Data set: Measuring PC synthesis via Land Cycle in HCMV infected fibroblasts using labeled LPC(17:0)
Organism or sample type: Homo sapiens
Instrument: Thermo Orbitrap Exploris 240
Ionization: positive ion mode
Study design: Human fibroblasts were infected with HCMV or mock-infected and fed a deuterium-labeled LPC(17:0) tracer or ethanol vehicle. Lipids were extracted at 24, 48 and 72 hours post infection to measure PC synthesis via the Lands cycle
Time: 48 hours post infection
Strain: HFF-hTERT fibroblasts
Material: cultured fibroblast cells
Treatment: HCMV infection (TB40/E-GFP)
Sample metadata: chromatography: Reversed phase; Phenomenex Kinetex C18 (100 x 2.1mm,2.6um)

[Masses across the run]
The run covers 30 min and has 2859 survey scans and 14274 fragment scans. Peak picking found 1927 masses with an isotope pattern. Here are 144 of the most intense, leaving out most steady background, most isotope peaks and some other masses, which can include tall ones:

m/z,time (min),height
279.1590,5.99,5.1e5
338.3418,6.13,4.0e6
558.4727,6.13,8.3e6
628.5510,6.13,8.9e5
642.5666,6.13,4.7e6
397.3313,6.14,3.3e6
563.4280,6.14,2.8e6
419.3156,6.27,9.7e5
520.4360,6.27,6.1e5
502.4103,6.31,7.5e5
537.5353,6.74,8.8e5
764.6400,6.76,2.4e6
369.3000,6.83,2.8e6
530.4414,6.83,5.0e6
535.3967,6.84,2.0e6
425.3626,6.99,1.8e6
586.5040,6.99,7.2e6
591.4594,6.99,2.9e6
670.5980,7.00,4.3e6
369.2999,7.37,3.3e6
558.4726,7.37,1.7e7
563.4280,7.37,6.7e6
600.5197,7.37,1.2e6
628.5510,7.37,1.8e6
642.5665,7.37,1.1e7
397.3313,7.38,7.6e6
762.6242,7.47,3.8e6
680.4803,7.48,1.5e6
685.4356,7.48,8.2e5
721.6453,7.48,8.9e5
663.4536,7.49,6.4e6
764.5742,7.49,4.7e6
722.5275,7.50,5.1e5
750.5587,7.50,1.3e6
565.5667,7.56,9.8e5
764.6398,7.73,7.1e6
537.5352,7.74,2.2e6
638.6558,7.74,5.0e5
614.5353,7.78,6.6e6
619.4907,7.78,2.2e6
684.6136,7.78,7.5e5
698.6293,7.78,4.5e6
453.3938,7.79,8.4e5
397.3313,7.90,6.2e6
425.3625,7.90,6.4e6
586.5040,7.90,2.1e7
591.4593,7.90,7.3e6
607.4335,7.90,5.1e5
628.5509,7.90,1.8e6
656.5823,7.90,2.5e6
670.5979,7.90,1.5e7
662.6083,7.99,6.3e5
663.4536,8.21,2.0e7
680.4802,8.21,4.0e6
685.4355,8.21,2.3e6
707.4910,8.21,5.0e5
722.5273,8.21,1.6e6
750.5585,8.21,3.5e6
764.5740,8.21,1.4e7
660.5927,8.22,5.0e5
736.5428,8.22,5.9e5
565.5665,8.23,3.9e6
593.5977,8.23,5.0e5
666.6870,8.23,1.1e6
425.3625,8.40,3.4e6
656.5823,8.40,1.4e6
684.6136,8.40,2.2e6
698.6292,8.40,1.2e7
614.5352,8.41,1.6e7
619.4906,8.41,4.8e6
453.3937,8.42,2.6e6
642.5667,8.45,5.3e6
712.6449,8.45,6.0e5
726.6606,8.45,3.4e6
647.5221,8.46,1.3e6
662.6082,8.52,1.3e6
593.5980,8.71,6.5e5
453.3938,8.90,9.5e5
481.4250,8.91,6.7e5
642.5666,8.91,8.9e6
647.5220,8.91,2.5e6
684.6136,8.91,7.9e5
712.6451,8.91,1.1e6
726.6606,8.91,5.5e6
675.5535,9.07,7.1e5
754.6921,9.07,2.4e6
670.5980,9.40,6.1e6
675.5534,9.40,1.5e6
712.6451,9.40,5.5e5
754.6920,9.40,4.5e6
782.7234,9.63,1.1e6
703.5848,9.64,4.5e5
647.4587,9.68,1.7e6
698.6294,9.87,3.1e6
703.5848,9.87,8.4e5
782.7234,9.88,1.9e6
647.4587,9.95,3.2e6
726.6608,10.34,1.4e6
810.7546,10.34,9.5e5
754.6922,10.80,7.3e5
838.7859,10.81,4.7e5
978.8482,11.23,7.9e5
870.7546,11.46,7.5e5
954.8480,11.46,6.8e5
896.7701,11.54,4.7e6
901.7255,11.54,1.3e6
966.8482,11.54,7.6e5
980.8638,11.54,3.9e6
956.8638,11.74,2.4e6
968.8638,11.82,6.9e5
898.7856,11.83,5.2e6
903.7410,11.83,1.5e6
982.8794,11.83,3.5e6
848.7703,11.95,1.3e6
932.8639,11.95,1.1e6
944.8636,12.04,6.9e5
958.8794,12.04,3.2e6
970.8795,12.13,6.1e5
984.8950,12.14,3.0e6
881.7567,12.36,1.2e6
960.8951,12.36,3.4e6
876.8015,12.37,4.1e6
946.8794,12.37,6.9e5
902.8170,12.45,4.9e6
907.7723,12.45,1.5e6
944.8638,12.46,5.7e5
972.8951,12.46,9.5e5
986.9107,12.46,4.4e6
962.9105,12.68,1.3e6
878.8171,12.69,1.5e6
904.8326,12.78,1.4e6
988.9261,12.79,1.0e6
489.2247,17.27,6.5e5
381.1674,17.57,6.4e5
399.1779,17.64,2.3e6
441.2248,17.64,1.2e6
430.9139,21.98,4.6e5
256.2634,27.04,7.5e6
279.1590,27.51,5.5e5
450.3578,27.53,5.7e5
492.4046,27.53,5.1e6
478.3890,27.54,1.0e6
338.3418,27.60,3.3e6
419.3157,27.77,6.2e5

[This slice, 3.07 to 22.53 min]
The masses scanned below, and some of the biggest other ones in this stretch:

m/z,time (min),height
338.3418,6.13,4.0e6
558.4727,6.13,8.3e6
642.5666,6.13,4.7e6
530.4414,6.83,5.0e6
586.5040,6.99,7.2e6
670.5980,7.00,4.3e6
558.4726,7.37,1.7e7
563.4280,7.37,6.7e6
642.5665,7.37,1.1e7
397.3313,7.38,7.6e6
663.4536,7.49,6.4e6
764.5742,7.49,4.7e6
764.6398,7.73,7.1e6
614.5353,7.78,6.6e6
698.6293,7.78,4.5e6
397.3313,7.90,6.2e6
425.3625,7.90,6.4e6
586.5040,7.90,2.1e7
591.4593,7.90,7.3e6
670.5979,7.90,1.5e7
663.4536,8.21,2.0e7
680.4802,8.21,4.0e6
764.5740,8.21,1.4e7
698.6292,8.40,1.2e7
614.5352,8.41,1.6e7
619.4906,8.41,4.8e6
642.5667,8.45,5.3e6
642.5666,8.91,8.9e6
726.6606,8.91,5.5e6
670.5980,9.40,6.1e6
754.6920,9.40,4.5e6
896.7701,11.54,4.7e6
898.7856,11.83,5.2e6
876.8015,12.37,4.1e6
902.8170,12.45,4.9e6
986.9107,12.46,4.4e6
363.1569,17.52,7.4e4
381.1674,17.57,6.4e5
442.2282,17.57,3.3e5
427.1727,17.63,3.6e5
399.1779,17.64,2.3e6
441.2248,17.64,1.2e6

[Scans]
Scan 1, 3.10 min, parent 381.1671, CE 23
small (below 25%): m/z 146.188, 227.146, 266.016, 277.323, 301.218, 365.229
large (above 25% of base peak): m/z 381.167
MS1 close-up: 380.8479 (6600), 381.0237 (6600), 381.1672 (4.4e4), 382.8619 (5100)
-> Ion formula probably C21H26NaO5+.

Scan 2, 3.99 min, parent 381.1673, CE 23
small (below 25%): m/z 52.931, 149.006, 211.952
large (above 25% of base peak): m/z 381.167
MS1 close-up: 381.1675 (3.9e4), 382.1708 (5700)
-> Ion formula probably C21H26NaO5+. Another ion of the same compound would help confirm this.

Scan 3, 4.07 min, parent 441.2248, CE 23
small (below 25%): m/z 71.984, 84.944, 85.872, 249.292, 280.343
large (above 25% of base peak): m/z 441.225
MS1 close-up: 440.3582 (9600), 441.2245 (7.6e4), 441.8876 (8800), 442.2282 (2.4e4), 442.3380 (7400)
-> Ion formula probably C24H34NaO6+. Another ion of the same compound would help confirm this.

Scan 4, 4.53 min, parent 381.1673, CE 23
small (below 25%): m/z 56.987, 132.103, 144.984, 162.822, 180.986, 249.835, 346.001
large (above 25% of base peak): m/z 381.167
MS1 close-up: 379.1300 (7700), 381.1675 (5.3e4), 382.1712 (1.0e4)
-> Ion formula probably C21H26NaO5+. Another ion of the same compound would help confirm this.

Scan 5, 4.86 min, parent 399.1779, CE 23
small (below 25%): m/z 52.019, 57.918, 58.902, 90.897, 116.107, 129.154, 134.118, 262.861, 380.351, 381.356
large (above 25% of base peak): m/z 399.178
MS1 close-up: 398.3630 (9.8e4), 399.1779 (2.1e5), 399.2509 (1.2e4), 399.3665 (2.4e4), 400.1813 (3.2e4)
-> Ion formula probably C21H28NaO6+. Another ion of the same compound would help confirm this.

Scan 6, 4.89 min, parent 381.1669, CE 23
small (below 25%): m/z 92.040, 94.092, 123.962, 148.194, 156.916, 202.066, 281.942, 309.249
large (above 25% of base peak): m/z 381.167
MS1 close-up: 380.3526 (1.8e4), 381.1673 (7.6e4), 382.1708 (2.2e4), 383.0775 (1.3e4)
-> Ion formula probably C21H26NaO5+. Another ion of the same compound would help confirm this.

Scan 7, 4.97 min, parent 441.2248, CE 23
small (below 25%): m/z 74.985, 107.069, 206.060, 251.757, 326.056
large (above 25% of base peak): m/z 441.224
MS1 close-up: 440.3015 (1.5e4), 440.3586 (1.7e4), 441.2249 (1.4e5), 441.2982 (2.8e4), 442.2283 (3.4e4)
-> Ion formula probably C24H34NaO6+. Another ion of the same compound would help confirm this.

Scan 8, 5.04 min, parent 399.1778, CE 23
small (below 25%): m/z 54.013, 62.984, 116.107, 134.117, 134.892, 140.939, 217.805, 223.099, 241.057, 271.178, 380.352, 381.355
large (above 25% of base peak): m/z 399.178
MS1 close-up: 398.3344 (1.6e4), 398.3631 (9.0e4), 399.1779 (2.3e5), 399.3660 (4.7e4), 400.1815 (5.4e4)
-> Unknown.

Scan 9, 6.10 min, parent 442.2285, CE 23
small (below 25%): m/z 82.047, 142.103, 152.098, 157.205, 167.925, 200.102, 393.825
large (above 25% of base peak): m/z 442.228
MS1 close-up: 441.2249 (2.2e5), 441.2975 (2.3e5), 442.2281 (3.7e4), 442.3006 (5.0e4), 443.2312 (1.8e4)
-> Ion formula probably C24H34NaO6+. The selected precursor is its M+1 isotope peak. The spectrum may be mixed.

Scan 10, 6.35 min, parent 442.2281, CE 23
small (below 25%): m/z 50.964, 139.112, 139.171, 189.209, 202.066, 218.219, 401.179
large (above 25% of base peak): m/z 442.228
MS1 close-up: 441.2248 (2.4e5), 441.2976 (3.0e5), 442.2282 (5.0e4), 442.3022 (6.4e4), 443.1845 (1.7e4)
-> Ion formula probably C24H34NaO6+. The selected precursor is its M+1 isotope peak. The spectrum may be mixed.

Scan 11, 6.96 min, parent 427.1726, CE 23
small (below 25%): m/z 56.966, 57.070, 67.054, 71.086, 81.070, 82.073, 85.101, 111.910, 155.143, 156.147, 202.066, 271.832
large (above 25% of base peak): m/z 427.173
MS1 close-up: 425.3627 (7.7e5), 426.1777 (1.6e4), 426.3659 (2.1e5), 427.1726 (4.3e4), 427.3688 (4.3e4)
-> Unknown. The spectrum may be mixed.

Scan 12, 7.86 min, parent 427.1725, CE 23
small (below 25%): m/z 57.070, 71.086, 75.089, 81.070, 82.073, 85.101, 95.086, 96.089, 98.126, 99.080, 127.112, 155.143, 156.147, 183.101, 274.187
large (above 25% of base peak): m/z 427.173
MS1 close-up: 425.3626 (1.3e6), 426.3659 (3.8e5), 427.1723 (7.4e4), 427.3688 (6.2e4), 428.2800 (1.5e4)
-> Candidate ion formulas, none certain: C17H32O10P+, score 0.52; C22H28NaO7+, score 0.38. Top candidate: [M+H]+ of C17H31O10P.

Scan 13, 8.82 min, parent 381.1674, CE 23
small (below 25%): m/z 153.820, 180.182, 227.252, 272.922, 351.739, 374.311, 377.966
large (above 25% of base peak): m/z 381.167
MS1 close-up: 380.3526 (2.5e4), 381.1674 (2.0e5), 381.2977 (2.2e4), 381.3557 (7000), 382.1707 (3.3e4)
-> Ion formula probably C21H26NaO5+. Another ion of the same compound would help confirm this.

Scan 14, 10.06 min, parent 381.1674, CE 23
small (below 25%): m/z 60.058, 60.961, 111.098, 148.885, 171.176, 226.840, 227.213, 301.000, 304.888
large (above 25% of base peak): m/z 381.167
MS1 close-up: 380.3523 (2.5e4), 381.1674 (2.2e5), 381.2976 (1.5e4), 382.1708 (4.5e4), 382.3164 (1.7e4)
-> Ion formula probably C21H26NaO5+. Another ion of the same compound would help confirm this.

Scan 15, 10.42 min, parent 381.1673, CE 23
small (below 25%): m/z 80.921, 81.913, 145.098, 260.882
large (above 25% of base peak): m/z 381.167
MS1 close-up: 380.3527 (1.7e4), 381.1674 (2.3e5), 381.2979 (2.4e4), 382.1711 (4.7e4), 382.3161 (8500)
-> Ion formula probably C21H26NaO5+. Another ion of the same compound would help confirm this.

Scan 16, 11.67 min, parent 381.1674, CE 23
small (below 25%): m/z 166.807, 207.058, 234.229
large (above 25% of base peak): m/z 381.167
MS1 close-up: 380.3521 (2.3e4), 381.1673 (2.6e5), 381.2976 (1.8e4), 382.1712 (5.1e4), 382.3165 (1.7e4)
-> Ion formula probably C21H26NaO5+. Another ion of the same compound would help confirm this.

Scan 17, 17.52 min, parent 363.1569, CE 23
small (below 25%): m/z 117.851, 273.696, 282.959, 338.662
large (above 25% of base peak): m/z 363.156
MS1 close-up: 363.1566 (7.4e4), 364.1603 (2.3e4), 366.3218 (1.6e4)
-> Ion formula probably C21H24NaO4+. Another ion of the same compound would help confirm this.

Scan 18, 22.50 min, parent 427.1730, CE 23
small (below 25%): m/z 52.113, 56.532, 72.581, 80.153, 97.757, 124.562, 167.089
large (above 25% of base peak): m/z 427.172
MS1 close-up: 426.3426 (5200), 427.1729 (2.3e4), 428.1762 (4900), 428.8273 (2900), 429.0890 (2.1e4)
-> Ion formula probably C22H28NaO7+. Another ion of the same compound would help confirm this.

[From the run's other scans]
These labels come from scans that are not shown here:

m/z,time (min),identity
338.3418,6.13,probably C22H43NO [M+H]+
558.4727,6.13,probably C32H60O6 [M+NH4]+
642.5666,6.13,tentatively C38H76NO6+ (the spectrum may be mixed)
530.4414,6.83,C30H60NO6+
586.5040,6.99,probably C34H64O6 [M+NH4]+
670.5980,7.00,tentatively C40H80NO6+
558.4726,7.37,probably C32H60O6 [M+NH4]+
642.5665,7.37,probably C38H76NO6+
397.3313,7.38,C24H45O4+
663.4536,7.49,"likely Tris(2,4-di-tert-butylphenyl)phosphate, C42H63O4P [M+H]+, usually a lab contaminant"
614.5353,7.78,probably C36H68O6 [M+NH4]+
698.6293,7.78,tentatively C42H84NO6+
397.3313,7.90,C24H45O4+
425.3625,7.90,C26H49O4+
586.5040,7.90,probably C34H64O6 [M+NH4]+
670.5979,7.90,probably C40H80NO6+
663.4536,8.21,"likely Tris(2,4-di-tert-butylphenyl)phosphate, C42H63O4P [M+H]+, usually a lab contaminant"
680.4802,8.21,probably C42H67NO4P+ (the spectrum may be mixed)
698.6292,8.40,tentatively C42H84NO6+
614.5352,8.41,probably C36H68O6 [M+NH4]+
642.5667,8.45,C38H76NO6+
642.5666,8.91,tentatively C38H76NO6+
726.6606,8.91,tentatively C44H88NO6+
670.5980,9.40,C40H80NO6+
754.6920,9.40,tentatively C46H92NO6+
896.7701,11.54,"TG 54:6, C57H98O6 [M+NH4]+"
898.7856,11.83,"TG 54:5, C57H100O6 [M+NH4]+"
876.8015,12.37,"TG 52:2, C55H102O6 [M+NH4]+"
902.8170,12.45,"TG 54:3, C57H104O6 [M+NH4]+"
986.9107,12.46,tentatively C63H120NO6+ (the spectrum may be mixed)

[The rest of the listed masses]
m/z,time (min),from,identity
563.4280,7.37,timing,probably [M+Na]+ of the molecule that gives 558.4726 (C32H60O6)
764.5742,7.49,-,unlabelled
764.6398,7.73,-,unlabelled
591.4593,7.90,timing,probably [M+Na]+ of the molecule that gives 586.5040 (C34H64O6)
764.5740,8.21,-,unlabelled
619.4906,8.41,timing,probably [M+Na]+ of the molecule that gives 614.5352 (C36H68O6)
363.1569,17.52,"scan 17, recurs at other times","tentatively C21H24NaO4+ (perhaps background, or a peak's tail)"
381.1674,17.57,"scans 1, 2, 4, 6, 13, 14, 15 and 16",tentatively C21H26NaO5+
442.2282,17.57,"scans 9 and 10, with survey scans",probably an isotope peak of 441.2248
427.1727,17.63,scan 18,tentatively C22H28NaO7+
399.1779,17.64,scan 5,tentatively C21H28NaO6+
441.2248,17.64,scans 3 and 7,tentatively C24H34NaO6+

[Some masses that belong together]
- At 7.37 min, 2 masses probably come from one molecule, C32H60O6: 558.4726 [M+NH4]+ and 563.4280 [M+Na]+.
- At 7.90 min, 2 masses probably come from one molecule, C34H64O6: 586.5040 [M+NH4]+ and 591.4593 [M+Na]+.
- At 8.41 min, 2 masses probably come from one molecule, C36H68O6: 614.5352 [M+NH4]+ and 619.4906 [M+Na]+.